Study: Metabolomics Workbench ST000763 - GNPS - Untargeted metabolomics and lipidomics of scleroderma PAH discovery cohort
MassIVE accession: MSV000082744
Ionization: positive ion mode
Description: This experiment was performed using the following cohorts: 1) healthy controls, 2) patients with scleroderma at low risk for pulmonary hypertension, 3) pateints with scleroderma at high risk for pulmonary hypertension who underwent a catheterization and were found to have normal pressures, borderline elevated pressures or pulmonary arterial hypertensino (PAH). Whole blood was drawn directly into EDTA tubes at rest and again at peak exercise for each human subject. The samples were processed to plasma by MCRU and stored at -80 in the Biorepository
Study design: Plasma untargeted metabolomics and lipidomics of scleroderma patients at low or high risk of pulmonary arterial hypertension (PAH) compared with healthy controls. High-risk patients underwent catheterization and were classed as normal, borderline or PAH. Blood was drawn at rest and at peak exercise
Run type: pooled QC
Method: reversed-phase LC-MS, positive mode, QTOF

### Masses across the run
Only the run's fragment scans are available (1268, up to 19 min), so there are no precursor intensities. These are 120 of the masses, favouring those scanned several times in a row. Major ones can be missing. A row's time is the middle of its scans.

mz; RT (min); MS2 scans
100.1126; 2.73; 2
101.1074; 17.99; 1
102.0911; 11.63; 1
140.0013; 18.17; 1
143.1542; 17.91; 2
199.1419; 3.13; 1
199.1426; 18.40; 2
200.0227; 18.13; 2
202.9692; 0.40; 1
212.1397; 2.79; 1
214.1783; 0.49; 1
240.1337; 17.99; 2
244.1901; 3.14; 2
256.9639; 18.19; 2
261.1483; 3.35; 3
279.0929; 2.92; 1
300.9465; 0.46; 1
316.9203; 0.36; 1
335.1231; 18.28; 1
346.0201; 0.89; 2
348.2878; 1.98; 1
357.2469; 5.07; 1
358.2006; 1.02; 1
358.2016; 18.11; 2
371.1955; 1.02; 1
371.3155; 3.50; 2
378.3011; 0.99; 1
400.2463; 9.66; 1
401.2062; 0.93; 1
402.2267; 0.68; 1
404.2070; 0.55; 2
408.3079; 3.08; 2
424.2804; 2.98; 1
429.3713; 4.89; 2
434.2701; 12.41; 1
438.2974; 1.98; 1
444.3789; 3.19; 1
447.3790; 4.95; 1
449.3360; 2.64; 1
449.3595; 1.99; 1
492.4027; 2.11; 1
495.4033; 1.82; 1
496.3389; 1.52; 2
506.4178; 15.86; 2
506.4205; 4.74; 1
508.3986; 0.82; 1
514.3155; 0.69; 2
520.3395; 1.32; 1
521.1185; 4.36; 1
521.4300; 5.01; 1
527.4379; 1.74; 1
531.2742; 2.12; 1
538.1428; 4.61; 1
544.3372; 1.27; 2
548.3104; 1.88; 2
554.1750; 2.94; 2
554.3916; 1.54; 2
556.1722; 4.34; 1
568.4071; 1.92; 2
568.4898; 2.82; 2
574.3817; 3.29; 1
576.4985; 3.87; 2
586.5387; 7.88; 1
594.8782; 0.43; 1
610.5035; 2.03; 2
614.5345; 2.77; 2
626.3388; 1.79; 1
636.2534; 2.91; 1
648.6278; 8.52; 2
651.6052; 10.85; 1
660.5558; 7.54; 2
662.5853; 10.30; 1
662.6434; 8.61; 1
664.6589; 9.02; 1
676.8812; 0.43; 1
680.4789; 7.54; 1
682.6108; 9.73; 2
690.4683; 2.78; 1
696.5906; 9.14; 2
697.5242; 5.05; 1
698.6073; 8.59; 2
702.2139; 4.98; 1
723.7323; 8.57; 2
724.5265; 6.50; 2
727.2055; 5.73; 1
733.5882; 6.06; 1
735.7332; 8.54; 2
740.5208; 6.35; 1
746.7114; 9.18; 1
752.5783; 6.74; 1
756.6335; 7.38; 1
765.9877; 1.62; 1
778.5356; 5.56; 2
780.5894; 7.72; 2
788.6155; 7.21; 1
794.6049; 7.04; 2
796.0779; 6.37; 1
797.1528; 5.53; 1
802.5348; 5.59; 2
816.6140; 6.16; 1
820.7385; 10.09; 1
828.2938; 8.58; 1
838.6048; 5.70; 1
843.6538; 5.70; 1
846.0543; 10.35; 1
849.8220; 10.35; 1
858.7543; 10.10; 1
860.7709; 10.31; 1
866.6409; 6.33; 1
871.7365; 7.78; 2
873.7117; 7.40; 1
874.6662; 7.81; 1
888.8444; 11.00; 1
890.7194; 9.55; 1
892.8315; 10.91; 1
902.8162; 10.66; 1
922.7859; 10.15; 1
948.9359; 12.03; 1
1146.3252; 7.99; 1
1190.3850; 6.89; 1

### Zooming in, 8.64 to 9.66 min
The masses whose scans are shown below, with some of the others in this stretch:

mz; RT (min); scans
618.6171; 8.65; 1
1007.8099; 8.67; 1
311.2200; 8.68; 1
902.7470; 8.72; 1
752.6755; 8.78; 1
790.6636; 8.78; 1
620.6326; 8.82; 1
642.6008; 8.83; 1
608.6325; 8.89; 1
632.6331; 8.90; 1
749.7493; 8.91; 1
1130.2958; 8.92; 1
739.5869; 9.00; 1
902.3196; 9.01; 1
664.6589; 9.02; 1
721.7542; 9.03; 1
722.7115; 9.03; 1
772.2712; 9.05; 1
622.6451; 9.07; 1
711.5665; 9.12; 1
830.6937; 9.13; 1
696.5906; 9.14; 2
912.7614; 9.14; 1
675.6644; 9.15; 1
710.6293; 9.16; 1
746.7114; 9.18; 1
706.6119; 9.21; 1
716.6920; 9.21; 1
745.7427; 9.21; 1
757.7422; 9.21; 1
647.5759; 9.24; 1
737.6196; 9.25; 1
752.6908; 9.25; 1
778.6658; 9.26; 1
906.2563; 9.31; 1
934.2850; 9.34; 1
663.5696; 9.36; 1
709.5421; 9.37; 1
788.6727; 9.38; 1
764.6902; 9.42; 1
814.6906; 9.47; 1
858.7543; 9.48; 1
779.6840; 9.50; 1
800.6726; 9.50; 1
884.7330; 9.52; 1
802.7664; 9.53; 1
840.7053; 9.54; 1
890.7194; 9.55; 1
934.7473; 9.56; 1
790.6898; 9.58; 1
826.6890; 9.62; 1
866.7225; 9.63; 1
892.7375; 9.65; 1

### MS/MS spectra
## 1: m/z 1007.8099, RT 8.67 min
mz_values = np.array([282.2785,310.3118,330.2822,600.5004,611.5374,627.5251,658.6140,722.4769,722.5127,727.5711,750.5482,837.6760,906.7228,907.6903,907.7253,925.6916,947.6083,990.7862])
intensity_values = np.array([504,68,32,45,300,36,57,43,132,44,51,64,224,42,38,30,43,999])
Best ion formula, uncertain: C59H112N2O8P+. Estimated probability 0.65.
Peak assignments:
- 990.7862: C59H109NO8P+ (NH3 lost)
- 907.6903: C52H96N2O8P+ (C7H16 lost)
- 837.6760: C50H94O7P+ (C9H18N2O lost)
- 750.5482: C43H77NO7P+
- 722.5127: C41H73NO7P+
- 658.6140: C43H80NO3+
- 600.5004: C38H66NO4+
- 310.3118: C20H40NO+
- 282.2785: C18H36NO+
Ranked candidates for C59H108NO8P [M+NH4]+:
- CCCCCC=CCC=CCC=CCC=CCCCC(=O)OC(COC=CCCCCCCCCCCCCCCCC)COP(=O)(O)OCCNC(=O)CCCCCCCCCCCCCCC (0.27)
- CCC=CCC=CCC=CCC=CCC=CCCCCCCCCCCCCCCCCCCCCCC(=O)OCC(O)COP(=O)(O)OCCNC(=O)CCCCCCCCCCCCCCC (0.07)
- not listed (0.66)

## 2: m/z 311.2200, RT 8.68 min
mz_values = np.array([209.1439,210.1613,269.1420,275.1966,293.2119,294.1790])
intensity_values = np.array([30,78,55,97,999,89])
Tentatively the lipid FA 18:3;O2 (C18H30O4, [M+H]+). This scan alone may not settle the call. Estimated probability 0.56.
Peak assignments:
- 293.2119: C18H29O3+ (H2O lost)

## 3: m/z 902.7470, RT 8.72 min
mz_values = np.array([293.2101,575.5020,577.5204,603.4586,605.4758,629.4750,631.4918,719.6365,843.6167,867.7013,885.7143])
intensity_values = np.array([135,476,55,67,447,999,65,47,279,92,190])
Best ion formula, uncertain: C55H100NO8+.
Peak assignments:
- 885.7143: C55H97O8+ (NH3 lost)
- 719.6365: C42H87O8+ (C13H13N lost)
- 631.4918: C39H67O6+
- 629.4750: C39H65O6+
- 605.4758: C37H65O6+
- 577.5204: C37H69O4+
- 575.5020: C37H67O4+
- 293.2101: C18H29O3+

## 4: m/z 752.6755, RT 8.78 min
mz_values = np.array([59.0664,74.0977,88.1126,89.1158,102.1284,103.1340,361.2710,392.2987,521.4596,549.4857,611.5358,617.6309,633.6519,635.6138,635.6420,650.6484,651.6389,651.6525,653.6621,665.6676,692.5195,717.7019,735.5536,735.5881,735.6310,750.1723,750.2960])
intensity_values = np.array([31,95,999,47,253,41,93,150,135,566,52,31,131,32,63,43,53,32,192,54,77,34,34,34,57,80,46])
Best ion formula, uncertain: C46H90NO6+. Estimated probability 0.60.
Peak assignments:
- 650.6484: C42H84NO3+ (C4H6O3 lost)
- 633.6519: C43H85O2+ (C3H5NO4 lost)
- 549.4857: C35H65O4+
- 521.4596: C33H61O4+
- 392.2987: C20H42NO6+

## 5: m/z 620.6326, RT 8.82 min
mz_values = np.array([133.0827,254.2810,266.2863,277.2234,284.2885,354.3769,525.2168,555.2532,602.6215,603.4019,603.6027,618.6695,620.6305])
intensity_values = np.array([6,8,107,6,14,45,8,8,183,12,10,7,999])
Likely formula C41H81NO2 ([M+H]+, ion C41H82NO2+). This scan alone may not settle the call. Estimated probability 0.79.
Peak assignments:
- 620.6305: C41H82NO2+ precursor
- 602.6215: C41H80NO+ (H2O lost)
- 266.2863: C18H36N+
Ranked candidates for C41H81NO2 [M+H]+:
- CCCCCCCCCCCCCC=CC(O)C(C)NC(=O)CCCCCCCCCCCCCCCCCCCCCC (in silico) (0.13)
- not listed (0.87)

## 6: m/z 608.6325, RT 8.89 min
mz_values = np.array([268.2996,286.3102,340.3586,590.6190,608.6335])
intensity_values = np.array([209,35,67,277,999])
Likely formula C40H81NO2 ([M+H]+, ion C40H82NO2+). Estimated probability 1.00. Class: Fatty Acyls.
Peak assignments:
- 608.6335: C40H82NO2+ precursor
- 340.3586: C22H46NO+
- 286.3102: C18H40NO+
- 268.2996: C18H38N+

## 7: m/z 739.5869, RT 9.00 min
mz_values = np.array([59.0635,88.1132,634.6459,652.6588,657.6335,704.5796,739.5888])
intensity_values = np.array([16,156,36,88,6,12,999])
Best ion formula, uncertain: C45H80NaO6+. This ion alone may not settle the call.

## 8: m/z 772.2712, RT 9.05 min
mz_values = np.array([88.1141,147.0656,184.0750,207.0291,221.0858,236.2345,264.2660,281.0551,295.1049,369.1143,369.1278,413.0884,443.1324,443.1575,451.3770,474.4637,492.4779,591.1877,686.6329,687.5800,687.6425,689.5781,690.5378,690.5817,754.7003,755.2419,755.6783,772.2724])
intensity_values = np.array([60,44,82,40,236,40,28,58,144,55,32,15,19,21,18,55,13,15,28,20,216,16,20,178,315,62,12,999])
Reads as siloxane background ion. This scan alone may not settle the call. Estimated probability 0.93.

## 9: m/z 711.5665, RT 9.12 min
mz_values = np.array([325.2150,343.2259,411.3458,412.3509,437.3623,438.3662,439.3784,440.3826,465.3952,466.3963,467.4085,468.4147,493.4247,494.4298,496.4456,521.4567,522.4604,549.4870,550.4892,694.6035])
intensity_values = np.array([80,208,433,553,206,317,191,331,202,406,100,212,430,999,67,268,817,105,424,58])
Best ion formula, uncertain: C47H76NaO3+. This ion alone may not settle the call.

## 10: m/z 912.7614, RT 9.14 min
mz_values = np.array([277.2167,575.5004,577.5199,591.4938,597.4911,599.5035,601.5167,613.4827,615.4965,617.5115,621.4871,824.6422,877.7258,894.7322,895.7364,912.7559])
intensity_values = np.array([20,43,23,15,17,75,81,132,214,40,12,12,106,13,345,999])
Neutral losses: NH3 to 895.7364, H2O + NH3 to 877.7258. No formula scored well. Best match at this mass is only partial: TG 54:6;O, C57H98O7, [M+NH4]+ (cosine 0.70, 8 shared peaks). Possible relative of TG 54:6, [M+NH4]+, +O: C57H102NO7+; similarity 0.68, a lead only.

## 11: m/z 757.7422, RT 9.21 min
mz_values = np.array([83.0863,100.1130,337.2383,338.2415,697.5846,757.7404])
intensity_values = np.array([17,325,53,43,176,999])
Low-mass fragments fit 100.1130 C6H14N+, 83.0863 C6H11+. No formula scored well. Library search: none.

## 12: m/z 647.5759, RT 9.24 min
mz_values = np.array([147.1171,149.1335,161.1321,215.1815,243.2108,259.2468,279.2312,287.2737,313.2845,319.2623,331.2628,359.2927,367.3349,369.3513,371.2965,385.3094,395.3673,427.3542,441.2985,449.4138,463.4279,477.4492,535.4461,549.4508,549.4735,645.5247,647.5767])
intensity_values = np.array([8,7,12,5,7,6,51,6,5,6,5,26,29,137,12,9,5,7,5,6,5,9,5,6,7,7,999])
Tentatively the lipid CE 18:3 (C45H74O2, [M+H]+). Estimated probability 0.51.
Peak assignments:
- 647.5767: C45H75O2+ precursor
- 477.4492: C35H57+ (C10H18O2 lost)
- 449.4138: C33H53+ (C12H22O2 lost)
- 385.3094: C26H41O2+
- 371.2965: C25H39O2+
- 369.3513: C27H45+
- 367.3349: C27H43+
- 359.2927: C24H39O2+
- 319.2623: C21H35O2+
- 287.2737: C21H35+
- 279.2312: C18H31O2+
- 243.2108: C18H27+
- 161.1321: C12H17+
- 149.1335: C11H17+
- 147.1171: C11H15+

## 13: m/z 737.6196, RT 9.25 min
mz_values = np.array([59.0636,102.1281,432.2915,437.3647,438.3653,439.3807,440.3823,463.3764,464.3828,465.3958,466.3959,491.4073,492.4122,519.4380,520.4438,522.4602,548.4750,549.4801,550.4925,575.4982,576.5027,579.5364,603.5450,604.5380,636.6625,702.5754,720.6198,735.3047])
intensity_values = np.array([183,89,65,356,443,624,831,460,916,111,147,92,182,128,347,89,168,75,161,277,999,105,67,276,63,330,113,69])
Best ion formula, uncertain: C47H81N2O4+. This ion alone may not settle the call.

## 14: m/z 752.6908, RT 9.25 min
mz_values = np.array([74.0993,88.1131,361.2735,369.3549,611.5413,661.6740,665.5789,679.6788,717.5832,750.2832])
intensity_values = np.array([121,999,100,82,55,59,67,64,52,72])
Candidate ion formulas, none certain: C50H90NO3+, score 0.80. If C50H90NO3+: assigned product ions: 679.6788 C48H87O+, 611.5413 C41H71O3+, 361.2735 C23H37O3+. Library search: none.

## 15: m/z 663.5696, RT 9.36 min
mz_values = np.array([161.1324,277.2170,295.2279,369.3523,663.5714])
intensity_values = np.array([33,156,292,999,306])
Likely formula C45H74O3 ([M+H]+, ion C45H75O3+). Estimated probability 1.00. Class: Steroids and steroid derivatives.
Peak assignments:
- 663.5714: C45H75O3+ precursor
- 369.3523: C27H45+
- 295.2279: C18H31O3+
- 277.2170: C18H29O2+
Ranked candidates for C45H74O3 [M+H]+:
- CCCCCc1oc(CCCCCCC(=O)OC2CCC3(C)C(=CCC4C3CCC3(C)C(C(C)CCCC(C)C)CCC43)C2)c(C)c1C (0.14)
- not listed (0.86)

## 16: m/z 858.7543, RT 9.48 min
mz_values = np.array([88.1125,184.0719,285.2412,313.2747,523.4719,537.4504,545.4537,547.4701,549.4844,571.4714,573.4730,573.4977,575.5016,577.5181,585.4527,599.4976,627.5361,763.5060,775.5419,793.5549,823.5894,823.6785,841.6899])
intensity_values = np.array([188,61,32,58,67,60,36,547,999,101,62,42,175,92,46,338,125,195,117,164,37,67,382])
The ion is C54H100NO6+.

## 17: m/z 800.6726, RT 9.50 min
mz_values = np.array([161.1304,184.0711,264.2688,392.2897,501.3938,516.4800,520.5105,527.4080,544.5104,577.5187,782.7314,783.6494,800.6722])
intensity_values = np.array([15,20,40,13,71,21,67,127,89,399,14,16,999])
Best ion formula, uncertain: C50H90NO6+. This scan alone may not settle the call. Estimated probability 0.64.
Peak assignments:
- 800.6722: C50H90NO6+ precursor
- 783.6494: C50H87O6+ (NH3 lost)
- 577.5187: C37H69O4+
- 544.5104: C36H66NO2+
- 527.4080: C34H55O4+
- 520.5105: C34H66NO2+
- 516.4800: C34H62NO2+
- 501.3938: C32H53O4+
- 264.2688: C18H34N+

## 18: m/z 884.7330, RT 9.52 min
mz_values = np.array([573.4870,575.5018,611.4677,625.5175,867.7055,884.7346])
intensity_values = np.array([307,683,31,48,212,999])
Best ion formula, uncertain: C55H98NO7+.
Peak assignments:
- 884.7346: C55H98NO7+ precursor
- 867.7055: C55H95O7+ (NH3 lost)
- 625.5175: C41H69O4+
- 611.4677: C39H63O5+
- 575.5018: C37H67O4+
- 573.4870: C37H65O4+

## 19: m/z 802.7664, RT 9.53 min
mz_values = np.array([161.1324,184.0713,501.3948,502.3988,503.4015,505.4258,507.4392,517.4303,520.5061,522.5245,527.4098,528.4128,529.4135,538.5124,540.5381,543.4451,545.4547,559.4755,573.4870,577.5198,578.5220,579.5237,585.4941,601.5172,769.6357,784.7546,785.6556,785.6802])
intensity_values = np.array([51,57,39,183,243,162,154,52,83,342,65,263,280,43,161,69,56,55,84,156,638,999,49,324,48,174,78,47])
Likely formula C52H99NO4 ([M+H]+, ion C52H100NO4+). This scan alone may not settle the call. Estimated probability 0.77.
Peak assignments:
- 784.7546: C52H98NO3+ (H2O lost)
- 577.5198: C37H69O4+
- 540.5381: C34H70NO3+
- 522.5245: C34H68NO2+
- 507.4392: C32H59O4+
- 505.4258: C32H57O4+
- 161.1324: C12H17+
Ranked candidates for C52H99NO4 [M+H]+:
- CCCCCCCCC=CCCCCCCCC(=O)OCC(NC(=O)CCCCCCCCCCCCCCC)C(O)C=CCCCCCCCCCCCCC (0.37)
- CCCCCCCCC=CCCCCCCCC(=O)NC(COC(=O)CCCCCCCCCCCCCCC)C(O)C=CCCCCCCCCCCCCC (0.12)
- not listed (0.51)

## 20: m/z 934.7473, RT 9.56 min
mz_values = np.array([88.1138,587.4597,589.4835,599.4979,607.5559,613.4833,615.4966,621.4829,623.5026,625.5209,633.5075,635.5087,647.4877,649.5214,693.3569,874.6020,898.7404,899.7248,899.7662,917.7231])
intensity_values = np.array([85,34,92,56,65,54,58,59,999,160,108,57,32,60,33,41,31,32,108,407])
Likely formula C59H96O7 ([M+NH4]+, ion C59H100NO7+). Estimated probability 0.85.
Peak assignments:
- 917.7231: C59H97O7+ (NH3 lost)
- 649.5214: C43H69O4+
- 633.5075: C39H69O6+
- 625.5209: C41H69O4+
- 623.5026: C41H67O4+
- 615.4966: C39H67O5+
- 613.4833: C39H65O5+
- 589.4835: C37H65O5+

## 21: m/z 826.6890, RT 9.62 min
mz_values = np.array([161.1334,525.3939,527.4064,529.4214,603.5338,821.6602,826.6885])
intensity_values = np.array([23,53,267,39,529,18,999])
Best ion formula, uncertain: C52H92NO6+.
Peak assignments:
- 826.6885: C52H92NO6+ precursor
- 603.5338: C39H71O4+
- 525.3939: C34H53O4+
- 161.1334: C12H17+

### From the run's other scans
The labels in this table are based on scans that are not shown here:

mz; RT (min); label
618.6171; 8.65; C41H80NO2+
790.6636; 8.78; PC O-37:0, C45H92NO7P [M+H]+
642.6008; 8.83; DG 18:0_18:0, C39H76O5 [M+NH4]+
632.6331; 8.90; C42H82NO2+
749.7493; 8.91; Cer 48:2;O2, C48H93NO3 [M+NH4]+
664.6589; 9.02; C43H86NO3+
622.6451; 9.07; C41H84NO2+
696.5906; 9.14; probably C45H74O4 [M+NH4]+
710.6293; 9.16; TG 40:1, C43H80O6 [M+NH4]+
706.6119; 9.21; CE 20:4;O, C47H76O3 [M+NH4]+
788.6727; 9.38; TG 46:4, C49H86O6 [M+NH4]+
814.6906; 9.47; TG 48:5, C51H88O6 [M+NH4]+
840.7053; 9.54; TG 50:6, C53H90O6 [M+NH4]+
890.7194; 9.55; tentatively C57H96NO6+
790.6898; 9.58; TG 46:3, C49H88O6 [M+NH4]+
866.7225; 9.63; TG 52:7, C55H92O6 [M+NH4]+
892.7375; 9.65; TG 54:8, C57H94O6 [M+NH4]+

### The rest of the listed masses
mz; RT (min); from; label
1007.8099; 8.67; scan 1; tentatively C59H112N2O8P+
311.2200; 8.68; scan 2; tentatively FA 18:3;O2, C18H30O4 [M+H]+
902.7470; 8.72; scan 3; tentatively C55H100NO8+
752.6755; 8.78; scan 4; tentatively C46H90NO6+
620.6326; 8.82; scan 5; probably C41H81NO2 [M+H]+
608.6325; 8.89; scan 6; probably C40H81NO2 [M+H]+
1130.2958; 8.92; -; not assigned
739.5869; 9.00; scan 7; tentatively C45H80NaO6+
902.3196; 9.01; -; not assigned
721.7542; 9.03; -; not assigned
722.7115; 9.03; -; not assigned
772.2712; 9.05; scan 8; probably a siloxane background ion
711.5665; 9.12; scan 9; tentatively C47H76NaO3+
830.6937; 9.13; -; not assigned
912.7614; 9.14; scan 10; not assigned
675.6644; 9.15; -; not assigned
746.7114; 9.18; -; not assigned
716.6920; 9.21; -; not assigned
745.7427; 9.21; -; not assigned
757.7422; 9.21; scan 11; not assigned
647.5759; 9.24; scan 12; tentatively CE 18:3, C45H74O2 [M+H]+
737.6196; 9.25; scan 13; tentatively C47H81N2O4+
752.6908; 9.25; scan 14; not assigned
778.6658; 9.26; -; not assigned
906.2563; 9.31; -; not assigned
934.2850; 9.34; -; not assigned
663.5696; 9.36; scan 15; probably C45H74O3 [M+H]+
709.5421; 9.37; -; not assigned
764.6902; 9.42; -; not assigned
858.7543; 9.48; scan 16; probably C54H100NO6+
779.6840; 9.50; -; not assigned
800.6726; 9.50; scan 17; tentatively C50H90NO6+
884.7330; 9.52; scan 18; tentatively C55H98NO7+
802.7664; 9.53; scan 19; probably C52H99NO4 [M+H]+
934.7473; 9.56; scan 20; probably C59H96O7 [M+NH4]+
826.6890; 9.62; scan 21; tentatively C52H92NO6+